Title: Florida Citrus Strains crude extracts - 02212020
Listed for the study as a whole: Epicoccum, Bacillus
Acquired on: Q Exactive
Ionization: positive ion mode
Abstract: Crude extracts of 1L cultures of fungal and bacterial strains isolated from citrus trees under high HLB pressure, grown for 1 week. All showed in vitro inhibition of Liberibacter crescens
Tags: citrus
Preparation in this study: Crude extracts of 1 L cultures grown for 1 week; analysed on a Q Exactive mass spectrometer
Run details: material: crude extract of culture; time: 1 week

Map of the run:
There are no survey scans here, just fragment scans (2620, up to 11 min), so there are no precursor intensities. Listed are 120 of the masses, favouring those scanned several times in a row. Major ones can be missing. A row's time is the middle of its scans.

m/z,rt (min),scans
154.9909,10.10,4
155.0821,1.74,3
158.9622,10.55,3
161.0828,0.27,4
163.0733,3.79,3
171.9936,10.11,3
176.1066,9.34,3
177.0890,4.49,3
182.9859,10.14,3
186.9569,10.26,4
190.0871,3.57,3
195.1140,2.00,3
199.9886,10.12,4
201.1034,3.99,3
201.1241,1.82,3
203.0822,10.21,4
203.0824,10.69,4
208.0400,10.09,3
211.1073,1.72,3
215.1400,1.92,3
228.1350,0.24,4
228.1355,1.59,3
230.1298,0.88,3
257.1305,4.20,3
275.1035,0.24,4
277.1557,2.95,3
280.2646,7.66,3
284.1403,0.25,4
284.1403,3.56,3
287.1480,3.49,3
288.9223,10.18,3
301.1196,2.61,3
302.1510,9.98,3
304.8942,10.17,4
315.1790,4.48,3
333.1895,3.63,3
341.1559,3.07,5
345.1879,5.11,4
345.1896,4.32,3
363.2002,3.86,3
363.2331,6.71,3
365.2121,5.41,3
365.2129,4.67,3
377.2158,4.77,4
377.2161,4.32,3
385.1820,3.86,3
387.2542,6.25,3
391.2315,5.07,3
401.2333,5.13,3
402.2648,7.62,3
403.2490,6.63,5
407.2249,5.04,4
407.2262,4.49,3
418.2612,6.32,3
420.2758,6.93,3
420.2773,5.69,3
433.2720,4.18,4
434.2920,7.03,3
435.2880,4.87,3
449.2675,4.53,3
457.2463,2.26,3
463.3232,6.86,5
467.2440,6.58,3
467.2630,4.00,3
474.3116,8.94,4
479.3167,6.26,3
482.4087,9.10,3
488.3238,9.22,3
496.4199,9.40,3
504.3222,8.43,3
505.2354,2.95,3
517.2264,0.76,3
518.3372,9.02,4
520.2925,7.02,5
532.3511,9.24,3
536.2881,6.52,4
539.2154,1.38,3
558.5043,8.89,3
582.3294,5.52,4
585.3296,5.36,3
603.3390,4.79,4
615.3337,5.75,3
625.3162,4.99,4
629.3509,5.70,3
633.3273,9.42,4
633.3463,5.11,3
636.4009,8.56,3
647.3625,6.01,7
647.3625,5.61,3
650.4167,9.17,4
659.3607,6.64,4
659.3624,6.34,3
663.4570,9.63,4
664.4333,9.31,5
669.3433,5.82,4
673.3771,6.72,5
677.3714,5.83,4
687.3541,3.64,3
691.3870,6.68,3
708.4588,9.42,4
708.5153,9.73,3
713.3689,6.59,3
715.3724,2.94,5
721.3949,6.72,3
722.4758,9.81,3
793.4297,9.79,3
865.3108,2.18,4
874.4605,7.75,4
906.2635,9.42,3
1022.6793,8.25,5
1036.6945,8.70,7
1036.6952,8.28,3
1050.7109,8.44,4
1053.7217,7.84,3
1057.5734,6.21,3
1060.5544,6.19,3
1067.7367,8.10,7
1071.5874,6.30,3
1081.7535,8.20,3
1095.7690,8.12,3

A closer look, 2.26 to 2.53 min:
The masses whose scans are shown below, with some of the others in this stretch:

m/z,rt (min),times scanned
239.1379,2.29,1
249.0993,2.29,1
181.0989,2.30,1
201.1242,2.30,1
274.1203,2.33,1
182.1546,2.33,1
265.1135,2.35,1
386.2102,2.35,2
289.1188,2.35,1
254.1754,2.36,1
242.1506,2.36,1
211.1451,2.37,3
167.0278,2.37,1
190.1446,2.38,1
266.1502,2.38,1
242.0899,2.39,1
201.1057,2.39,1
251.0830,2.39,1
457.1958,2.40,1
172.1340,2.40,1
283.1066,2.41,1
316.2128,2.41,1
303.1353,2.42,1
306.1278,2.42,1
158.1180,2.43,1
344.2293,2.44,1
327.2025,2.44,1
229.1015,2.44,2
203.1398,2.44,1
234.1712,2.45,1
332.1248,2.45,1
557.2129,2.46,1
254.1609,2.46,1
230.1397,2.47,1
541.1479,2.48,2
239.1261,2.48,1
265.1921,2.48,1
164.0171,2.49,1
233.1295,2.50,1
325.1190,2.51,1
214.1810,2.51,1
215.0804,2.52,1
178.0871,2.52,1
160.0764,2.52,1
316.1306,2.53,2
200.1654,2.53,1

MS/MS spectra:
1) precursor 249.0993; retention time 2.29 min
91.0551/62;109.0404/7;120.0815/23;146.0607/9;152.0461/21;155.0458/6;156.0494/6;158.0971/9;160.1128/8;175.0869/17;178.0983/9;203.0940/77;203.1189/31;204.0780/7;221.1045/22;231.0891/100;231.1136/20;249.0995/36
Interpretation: Ion C11H13N4O3+, likely [M+H]+ of C11H12N4O3; structure open.
Peaks: 91.0551 C7H7+ | 109.0404 C5H5N2O+ | 120.0815 C8H10N+ | 146.0607 C9H8NO+ | 152.0461 C6H6N3O2+ | 155.0458 C6H7N2O3+ | 175.0869 C10H11N2O+ | 178.0983 C9H12N3O+ | 203.0940 C10H11N4O+ | 204.0780 C10H10N3O2+ | 221.1045 C10H13N4O2+ | 231.0891 C11H11N4O2+ | 249.0995 C11H13N4O3+ (precursor)
Ranked candidates for C11H12N4O3 [M+H]+: 6-butanoyl-1-methylpteridine-2,4-dione, CCCC(=O)c1cnc2c(n1)c(=O)[nH]c(=O)n2C 0.31 | other 0.69

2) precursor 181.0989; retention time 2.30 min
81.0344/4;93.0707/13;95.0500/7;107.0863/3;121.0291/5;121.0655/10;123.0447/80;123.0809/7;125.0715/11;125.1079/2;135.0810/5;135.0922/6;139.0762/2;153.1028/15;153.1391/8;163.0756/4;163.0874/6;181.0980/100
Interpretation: By mass alone: 153.1028 C8H13N2O+, 135.0922 C8H11N2+, 135.0810 C9H11O+, 125.0715 C6H9N2O+, 123.0809 C8H11O+, 123.0447 C7H7O2+, 121.0655 C8H9O+, 95.0500 C6H7O+, 93.0707 C7H9+.

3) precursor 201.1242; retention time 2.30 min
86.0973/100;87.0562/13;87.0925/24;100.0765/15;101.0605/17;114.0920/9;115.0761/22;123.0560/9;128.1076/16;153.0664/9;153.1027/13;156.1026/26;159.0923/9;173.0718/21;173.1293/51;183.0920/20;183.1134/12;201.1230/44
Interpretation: Ion C9H17N2O3+, likely [M+H]+ of C9H16N2O3; structure open.
Peaks: 86.0973 C5H12N+ | 87.0562 C3H7N2O+ | 87.0925 C4H11N2+ | 100.0765 C5H10NO+ | 101.0605 C5H9O2+ | 114.0920 C6H12NO+ | 115.0761 C6H11O2+ | 123.0560 C6H7N2O+ | 128.1076 C7H14NO+ | 153.0664 C7H9N2O2+ | 153.1027 C8H13N2O+ | 156.1026 C8H14NO2+ | 173.1293 C8H17N2O2+ | 183.1134 C9H15N2O2+ | 201.1230 C9H17N2O3+ (precursor)
Ranked candidates for C9H16N2O3 [M+H]+: CC(C)CC1N=C(O)C(CO)N=C1O 0.18 | Cyclo-(Ile-Ser), CCC(C)C1NC(=O)C(CO)NC1=O 0.04 | other 0.78

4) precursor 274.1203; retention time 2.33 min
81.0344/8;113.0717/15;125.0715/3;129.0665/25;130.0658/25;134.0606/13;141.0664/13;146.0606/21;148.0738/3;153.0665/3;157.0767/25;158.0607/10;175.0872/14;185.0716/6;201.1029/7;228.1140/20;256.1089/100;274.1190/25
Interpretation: [M+H]+ of C14H15N3O3; a weak lead is CC1NC(=O)C2CC3(O)c4ccccc4NC3N2C1=O or something close to it. Likely class: Indoles and derivatives.
Peaks: 81.0344 C5H5O+ | 113.0717 C5H9N2O+ | 129.0665 C5H9N2O2+ | 130.0658 C9H8N+ | 134.0606 C8H8NO+ | 141.0664 C6H9N2O2+ | 146.0606 C9H8NO+ | 157.0767 C10H9N2+ | 158.0607 C10H8NO+ | 175.0872 C10H11N2O+ | 185.0716 C11H9N2O+ | 201.1029 C12H13N2O+ | 228.1140 C13H14N3O+ | 256.1089 C14H14N3O2+ | 274.1190 C14H16N3O3+ (precursor)
Ranked candidates for C14H15N3O3 [M+H]+: CC1NC(=O)C2CC3(O)c4ccccc4NC3N2C1=O 0.32 | other 0.68

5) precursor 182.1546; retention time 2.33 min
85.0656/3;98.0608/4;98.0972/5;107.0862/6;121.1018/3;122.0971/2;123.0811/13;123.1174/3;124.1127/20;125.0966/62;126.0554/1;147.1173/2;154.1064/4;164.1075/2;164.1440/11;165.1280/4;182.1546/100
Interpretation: The ion is C11H20NO+.
Peaks: 85.0656 C5H9O+ | 98.0608 C5H8NO+ | 98.0972 C6H12N+ | 107.0862 C8H11+ | 121.1018 C9H13+ | 123.0811 C8H11O+ | 123.1174 C9H15+ | 124.1127 C8H14N+ | 125.0966 C8H13O+ | 164.1440 C11H18N+ | 165.1280 C11H17O+ | 182.1546 C11H20NO+ (precursor)

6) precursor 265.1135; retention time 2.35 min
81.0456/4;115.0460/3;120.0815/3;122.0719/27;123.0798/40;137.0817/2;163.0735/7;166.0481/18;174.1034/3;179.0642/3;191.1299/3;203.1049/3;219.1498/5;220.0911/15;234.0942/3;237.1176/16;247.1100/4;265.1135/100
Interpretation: The ion is C12H17N4OS+.
Peaks: 81.0456 C4H5N2+ | 120.0815 C8H10N+ | 122.0719 C6H8N3+ | 123.0798 C6H9N3+• | 174.1034 C10H12N3+ | 179.0642 C9H11N2S+ | 191.1299 C10H15N4+ | 220.0911 C11H14N3S+ | 237.1176 C11H17N4S+ | 265.1135 C12H17N4OS+ (precursor)

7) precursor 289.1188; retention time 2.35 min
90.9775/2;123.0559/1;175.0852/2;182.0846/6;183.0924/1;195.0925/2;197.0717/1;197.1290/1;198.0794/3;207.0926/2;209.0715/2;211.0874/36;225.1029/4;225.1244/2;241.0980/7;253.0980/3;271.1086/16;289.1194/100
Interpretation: Ion C15H17N2O4+, likely [M+H]+ of C15H16N2O4; structure open.
Peaks: 182.0846 C12H10N2+• | 195.0925 C13H11N2+ | 197.0717 C12H9N2O+ | 207.0926 C14H11N2+ | 209.0715 C13H9N2O+ | 211.0874 C13H11N2O+ | 225.1029 C14H13N2O+ | 241.0980 C14H13N2O2+ | 253.0980 C15H13N2O2+ | 271.1086 C15H15N2O3+ | 289.1194 C15H17N2O4+ (precursor)
Ranked candidates for C15H16N2O4 [M+H]+: OCC(O)C(O)C(O)c1nccc2c1[nH]c1ccccc12 (in silico) 0.16 | other 0.84

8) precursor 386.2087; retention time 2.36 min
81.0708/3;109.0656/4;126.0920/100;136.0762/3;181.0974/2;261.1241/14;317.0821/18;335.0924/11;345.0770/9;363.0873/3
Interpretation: Ranked ion formulas (unconfirmed): C21H28N3O4+ 0.59. If right, neutral C21H27N3O4, [M+H]+. If C21H28N3O4+: assigned ions: 261.1241 C14H17N2O3+, 126.0920 C7H12NO+.

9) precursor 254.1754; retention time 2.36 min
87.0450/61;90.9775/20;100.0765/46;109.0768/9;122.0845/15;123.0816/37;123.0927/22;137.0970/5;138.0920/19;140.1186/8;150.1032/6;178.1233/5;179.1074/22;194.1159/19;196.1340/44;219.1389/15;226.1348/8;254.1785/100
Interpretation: Ranked ion formulas (unconfirmed): C14H24NO3+ 0.82. If right, neutral C14H23NO3, [M+H]+. If C14H24NO3+: fragment formulas: 219.1389 C14H19O2+, 196.1340 C11H18NO2+, 179.1074 C11H15O2+, 178.1233 C11H16NO+, 138.0920 C8H12NO+, 137.0970 C9H13O+, 123.0816 C8H11O+, 100.0765 C5H10NO+, 87.0450 C4H7O2+. Precursor loses H2O + NH3 to 219.1389.

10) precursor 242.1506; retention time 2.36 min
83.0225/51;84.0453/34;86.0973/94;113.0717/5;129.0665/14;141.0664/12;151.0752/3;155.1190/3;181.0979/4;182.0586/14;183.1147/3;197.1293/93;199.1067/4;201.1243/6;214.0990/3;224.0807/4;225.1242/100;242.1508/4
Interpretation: [M+H]+ of C11H19N3O3; a weak lead is CC(C)CC1NC(=O)C(CCC(N)=O)NC1=O or something close to it. Likely class: Carboxylic acids and derivatives.
Peaks: 84.0453 C4H6NO+ | 86.0973 C5H12N+ | 113.0717 C5H9N2O+ | 129.0665 C5H9N2O2+ | 141.0664 C6H9N2O2+ | 181.0979 C9H13N2O2+ | 197.1293 C10H17N2O2+ | 201.1243 C9H17N2O3+ | 225.1242 C11H17N2O3+ | 242.1508 C11H20N3O3+ (precursor)

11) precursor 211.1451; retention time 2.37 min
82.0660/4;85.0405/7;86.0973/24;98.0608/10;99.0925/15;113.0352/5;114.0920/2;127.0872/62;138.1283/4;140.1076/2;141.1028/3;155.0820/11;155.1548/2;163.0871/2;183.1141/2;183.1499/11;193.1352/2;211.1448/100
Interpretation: The ion is C11H19N2O2+.
Peaks: 82.0660 C5H8N+ | 85.0405 C3H5N2O+ | 86.0973 C5H12N+ | 98.0608 C5H8NO+ | 99.0925 C5H11N2+ | 113.0352 C4H5N2O2+ | 127.0872 C6H11N2O+ | 138.1283 C9H16N+ | 141.1028 C7H13N2O+ | 155.0820 C7H11N2O2+ | 183.1499 C10H19N2O+ | 211.1448 C11H19N2O2+ (precursor)

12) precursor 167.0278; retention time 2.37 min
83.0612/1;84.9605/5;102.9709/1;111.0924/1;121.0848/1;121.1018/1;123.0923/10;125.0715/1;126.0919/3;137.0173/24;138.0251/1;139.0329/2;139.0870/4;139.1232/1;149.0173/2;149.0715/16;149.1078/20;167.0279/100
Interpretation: Precursor loses CH2O to 137.0173.

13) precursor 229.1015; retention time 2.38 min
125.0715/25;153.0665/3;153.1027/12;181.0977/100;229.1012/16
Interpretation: The ion is C10H17N2O2S+.
Peaks: 125.0715 C6H9N2O+ | 153.1027 C8H13N2O+ | 181.0977 C9H13N2O2+ | 229.1012 C10H17N2O2S+ (precursor)

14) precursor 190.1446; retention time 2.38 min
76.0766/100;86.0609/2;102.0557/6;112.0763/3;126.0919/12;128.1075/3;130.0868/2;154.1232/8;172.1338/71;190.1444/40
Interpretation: Ion C9H20NO3+, likely [M+H]+ of C9H19NO3; structure open.
Peaks: 76.0766 C3H10NO+ | 102.0557 C4H8NO2+ | 126.0919 C7H12NO+ | 154.1232 C9H16NO+ | 172.1338 C9H18NO2+ | 190.1444 C9H20NO3+ (precursor)
Ranked candidates for C9H19NO3 [M+H]+: 6-hydroxy-N-(3-hydroxypropyl)hexanamide, O=C(CCCCCO)NCCCO 0.37 | other 0.63

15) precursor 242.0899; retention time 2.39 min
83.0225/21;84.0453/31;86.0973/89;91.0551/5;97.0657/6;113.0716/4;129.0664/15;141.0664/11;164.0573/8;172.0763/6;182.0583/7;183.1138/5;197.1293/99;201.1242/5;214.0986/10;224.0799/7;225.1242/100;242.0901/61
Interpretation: By mass alone: 164.0573 C6H6N5O+, 141.0664 C6H9N2O2+, 129.0664 C5H9N2O2+, 97.0657 C6H9O+, 86.0973 C5H12N+, 84.0453 C4H6NO+.

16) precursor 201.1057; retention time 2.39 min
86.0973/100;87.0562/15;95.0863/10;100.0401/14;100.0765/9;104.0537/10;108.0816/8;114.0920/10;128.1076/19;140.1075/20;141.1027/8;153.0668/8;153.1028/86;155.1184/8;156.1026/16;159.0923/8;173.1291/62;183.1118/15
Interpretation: Precursor loses CH4S to 153.1028. By mass alone: 155.1184 C8H15N2O+, 153.1028 C8H13N2O+, 141.1027 C7H13N2O+, 140.1075 C8H14NO+, 128.1076 C7H14NO+, 114.0920 C6H12NO+, 108.0816 C7H10N+, 100.0765 C5H10NO+, 95.0863 C7H11+, 87.0562 C3H7N2O+, 86.0973 C5H12N+.

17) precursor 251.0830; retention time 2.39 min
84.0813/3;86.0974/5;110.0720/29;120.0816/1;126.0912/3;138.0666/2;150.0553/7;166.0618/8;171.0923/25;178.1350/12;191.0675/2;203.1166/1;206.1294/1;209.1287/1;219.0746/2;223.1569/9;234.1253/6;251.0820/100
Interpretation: By mass alone: 171.0923 C11H11N2+, 110.0720 C5H8N3+, 86.0974 C5H12N+, 84.0813 C5H10N+.

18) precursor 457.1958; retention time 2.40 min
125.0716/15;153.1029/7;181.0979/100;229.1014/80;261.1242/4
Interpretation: Tentative composition C20H33N4O4S2+.
Peaks: 125.0716 C6H9N2O+ | 153.1029 C8H13N2O+ | 181.0979 C9H13N2O2+ | 261.1242 C14H17N2O3+

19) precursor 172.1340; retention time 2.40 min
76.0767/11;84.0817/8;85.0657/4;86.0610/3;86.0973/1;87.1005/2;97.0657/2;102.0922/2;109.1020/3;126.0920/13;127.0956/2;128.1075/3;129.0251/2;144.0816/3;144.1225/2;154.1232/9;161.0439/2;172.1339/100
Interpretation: The ion is C9H18NO2+.
Peaks: 76.0767 C3H10NO+ | 84.0817 C5H10N+ | 85.0657 C5H9O+ | 86.0610 C4H8NO+ | 86.0973 C5H12N+ | 97.0657 C6H9O+ | 102.0922 C5H12NO+ | 109.1020 C8H13+ | 126.0920 C7H12NO+ | 128.1075 C7H14NO+ | 154.1232 C9H16NO+ | 172.1339 C9H18NO2+ (precursor)

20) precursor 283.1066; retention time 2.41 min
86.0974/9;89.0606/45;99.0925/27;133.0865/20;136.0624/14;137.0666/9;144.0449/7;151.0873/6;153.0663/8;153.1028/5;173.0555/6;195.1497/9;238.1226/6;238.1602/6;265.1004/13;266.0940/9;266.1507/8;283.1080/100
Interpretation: Likely cyclo(tyrosyl-prolyl), O=C1NC(Cc2ccc(O)cc2)C(=O)N2CCCC12 or a close isomer (C14H16N2O3, [M+Na]+). Likely class: Carboxylic acids and derivatives. This ion alone may not settle the call.
Peaks: 86.0974 C5H12N+ | 99.0925 C5H11N2+ | 144.0449 C9H6NO+ | 151.0873 C8H11N2O+ | 153.0663 C7H9N2O2+ | 153.1028 C8H13N2O+ | 283.1080 C14H16N2NaO3+ (precursor)

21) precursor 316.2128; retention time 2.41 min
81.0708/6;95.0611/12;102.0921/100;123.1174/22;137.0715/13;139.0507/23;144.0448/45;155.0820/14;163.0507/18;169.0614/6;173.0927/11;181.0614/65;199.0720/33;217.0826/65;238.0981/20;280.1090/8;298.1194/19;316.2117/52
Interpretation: The ion is C16H30NO5+. This scan alone may not settle the call.

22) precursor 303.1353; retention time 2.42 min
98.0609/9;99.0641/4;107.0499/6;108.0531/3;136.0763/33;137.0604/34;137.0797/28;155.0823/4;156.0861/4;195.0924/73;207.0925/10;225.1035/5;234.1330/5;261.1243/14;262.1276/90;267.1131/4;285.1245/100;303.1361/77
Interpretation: [M+H]+ of C16H18N2O4; a weak lead is Aspergillspin B, OCC(O)C(O)CC(O)c1nccc2c1[nH]c1ccccc12 or something close to it.
Peaks: 98.0609 C5H8NO+ | 107.0499 C7H7O+ | 136.0763 C8H10NO+ | 137.0604 C8H9O2+ | 155.0823 C7H11N2O2+ | 195.0924 C13H11N2+ | 207.0925 C14H11N2+ | 225.1035 C14H13N2O+ | 261.1243 C14H17N2O3+ | 285.1245 C16H17N2O3+ | 303.1361 C16H19N2O4+ (precursor)
Ranked candidates for C16H18N2O4 [M+H]+: Aspergillspin B, OCC(O)C(O)CC(O)c1nccc2c1[nH]c1ccccc12 0.36 | other 0.64

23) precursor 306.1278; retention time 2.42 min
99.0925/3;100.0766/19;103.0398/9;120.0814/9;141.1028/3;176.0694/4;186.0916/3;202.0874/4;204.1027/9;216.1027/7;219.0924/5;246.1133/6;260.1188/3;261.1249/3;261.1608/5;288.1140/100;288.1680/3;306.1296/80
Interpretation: By mass alone: 120.0814 C8H10N+, 103.0398 C4H7O3+, 100.0766 C5H10NO+.

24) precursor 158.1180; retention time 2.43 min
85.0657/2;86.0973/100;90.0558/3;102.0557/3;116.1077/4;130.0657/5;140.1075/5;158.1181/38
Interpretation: The ion is C8H16NO2+.
Peaks: 86.0973 C5H12N+ | 116.1077 C6H14NO+ | 140.1075 C8H14NO+ | 158.1181 C8H16NO2+ (precursor)

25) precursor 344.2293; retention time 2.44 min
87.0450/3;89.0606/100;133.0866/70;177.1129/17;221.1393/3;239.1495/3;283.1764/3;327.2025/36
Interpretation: heptaethylene glycol, OCCOCCOCCOCCOCCOCCOCCO; C14H30O8, [M+NH4]+. No standard was run. Likely class: Organooxygen compounds.
Peaks: 89.0606 C4H9O2+ (*CCOCCO) | 133.0866 C6H13O3+ (*CCOCCOCCO) | 177.1129 C8H17O4+ (*CCOCCOCCOCCO) | 327.2025 C14H31O8+
Ranked candidates for C14H30O8 [M+NH4]+: heptaethylene glycol, OCCOCCOCCOCCOCCOCCOCCO 0.96 | other 0.04

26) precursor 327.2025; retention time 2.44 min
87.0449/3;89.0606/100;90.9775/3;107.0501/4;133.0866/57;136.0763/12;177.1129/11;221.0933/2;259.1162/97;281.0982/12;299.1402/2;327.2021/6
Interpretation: Appears at about the same time as scan 25, and the two masses fit one molecule, C14H30O8, as [M+NH4]+ there and [M+H]+ here. heptaethylene glycol, OCCOCCOCCOCCOCCOCCOCCO; C14H30O8, [M+H]+. No standard was run. Likely class: Organooxygen compounds.
Peaks: 89.0606 C4H9O2+ (*CCOCCO) | 133.0866 C6H13O3+ (*CCOCCOCCO) | 177.1129 C8H17O4+ (*CCOCCOCCOCCO) | 327.2021 C14H31O8+ (precursor)
Ranked candidates for C14H30O8 [M+H]+: heptaethylene glycol, OCCOCCOCCOCCOCCOCCOCCO 0.95 | other 0.05

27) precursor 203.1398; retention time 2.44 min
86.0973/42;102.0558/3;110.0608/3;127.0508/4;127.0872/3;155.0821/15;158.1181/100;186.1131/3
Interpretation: The ion is C9H19N2O3+. Likely class: Carboxylic acids and derivatives.
Peaks: 86.0973 C5H12N+ | 155.0821 C7H11N2O2+ | 158.1181 C8H16NO2+

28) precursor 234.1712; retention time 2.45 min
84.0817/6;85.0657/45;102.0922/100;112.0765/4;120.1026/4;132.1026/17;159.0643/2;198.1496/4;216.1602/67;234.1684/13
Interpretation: The ion is C11H24NO4+.
Peaks: 84.0817 C5H10N+ | 85.0657 C5H9O+ | 102.0922 C5H12NO+ | 132.1026 C6H14NO2+ | 198.1496 C11H20NO2+ | 216.1602 C11H22NO3+ | 234.1684 C11H24NO4+ (precursor)

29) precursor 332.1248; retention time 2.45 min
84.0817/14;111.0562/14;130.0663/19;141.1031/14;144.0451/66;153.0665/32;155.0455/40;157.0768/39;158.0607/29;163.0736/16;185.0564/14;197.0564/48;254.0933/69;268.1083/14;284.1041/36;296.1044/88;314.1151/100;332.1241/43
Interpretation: Tentative composition C16H18N3O5+.
Peaks: 84.0817 C5H10N+ | 111.0562 C5H7N2O+ | 130.0663 C9H8N+ | 141.1031 C7H13N2O+ | 144.0451 C9H6NO+ | 153.0665 C7H9N2O2+ | 155.0455 C6H7N2O3+ | 157.0768 C10H9N2+ | 158.0607 C10H8NO+ | 185.0564 C7H9N2O4+ | 197.0564 C8H9N2O4+ | 254.0933 C14H12N3O2+ | 268.1083 C15H14N3O2+ | 284.1041 C15H14N3O3+ | 296.1044 C16H14N3O3+ | 314.1151 C16H16N3O4+ | 332.1241 C16H18N3O5+ (precursor)

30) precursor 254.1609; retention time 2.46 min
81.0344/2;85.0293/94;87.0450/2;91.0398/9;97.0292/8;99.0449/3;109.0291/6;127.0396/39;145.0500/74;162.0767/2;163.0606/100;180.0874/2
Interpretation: Ion C10H24NO6+, likely [M+NH4]+ of C10H20O6; structure open. Much of the strong signal is not assigned to this ion.

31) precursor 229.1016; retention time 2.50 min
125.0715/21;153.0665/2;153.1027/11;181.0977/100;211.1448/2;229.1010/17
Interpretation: The ion is C10H17N2O2S+.
Peaks: 125.0715 C6H9N2O+ | 153.1027 C8H13N2O+ | 181.0977 C9H13N2O2+ | 229.1010 C10H17N2O2S+ (precursor)

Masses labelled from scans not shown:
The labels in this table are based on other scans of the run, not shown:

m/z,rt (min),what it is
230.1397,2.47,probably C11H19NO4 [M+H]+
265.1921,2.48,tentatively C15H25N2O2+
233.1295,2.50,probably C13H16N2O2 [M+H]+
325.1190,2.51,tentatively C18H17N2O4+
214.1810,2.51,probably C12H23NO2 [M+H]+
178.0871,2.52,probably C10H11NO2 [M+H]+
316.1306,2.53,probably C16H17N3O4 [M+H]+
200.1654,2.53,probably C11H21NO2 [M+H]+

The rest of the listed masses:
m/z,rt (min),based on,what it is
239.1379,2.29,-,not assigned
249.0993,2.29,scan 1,probably C11H12N4O3 [M+H]+
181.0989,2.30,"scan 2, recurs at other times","not assigned (perhaps background, or a peak's tail)"
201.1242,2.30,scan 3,probably C9H16N2O3 [M+H]+
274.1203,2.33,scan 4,"tentatively CC1NC(=O)C2CC3(O)c4ccccc4NC3N2C1=O or an isomer, C14H15N3O3 [M+H]+"
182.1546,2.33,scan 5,C11H20NO+
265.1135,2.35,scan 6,C12H17N4OS+
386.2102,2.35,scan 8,not assigned
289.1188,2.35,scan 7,probably C15H16N2O4 [M+H]+
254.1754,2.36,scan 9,not assigned
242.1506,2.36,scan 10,"tentatively CC(C)CC1NC(=O)C(CCC(N)=O)NC1=O or an isomer, C11H19N3O3 [M+H]+"
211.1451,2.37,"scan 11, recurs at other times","C11H19N2O2+ (perhaps background, or a peak's tail)"
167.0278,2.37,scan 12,not assigned
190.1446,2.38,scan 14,probably C9H19NO3 [M+H]+
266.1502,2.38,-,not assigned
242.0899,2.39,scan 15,not assigned
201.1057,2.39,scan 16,not assigned
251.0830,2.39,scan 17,not assigned
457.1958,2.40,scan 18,tentatively C20H33N4O4S2+
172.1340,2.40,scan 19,C9H18NO2+
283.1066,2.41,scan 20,"likely cyclo(tyrosyl-prolyl) or an isomer, C14H16N2O3 [M+Na]+"
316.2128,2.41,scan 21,probably C16H30NO5+
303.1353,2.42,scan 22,"tentatively Aspergillspin B or an isomer, C16H18N2O4 [M+H]+"
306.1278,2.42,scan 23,not assigned
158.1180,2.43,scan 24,C8H16NO2+
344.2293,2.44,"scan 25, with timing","probably [M+NH4]+ of the molecule that gives 327.2025 (heptaethylene glycol), usually a lab contaminant"
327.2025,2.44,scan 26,"heptaethylene glycol, C14H30O8 [M+H]+, usually a lab contaminant"
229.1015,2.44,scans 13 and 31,C10H17N2O2S+
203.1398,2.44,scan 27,C9H19N2O3+
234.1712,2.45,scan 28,C11H24NO4+
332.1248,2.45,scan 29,tentatively C16H18N3O5+
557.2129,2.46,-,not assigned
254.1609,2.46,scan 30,probably C10H20O6 [M+NH4]+ (the spectrum may be mixed)
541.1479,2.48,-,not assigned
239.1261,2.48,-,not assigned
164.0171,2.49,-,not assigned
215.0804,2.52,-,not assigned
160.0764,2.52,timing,probably [M+H-H2O]+ of the molecule that gives 178.0871 (C10H11NO2)

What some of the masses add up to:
- At 2.44 min, 2 masses probably come from one molecule, heptaethylene glycol (C14H30O8), usually a lab contaminant: 327.2025 [M+H]+ and 344.2293 [M+NH4]+.
- At 2.52 min, 2 masses probably come from one molecule, C10H11NO2: 178.0871 [M+H]+ and 160.0764 [M+H-H2O]+.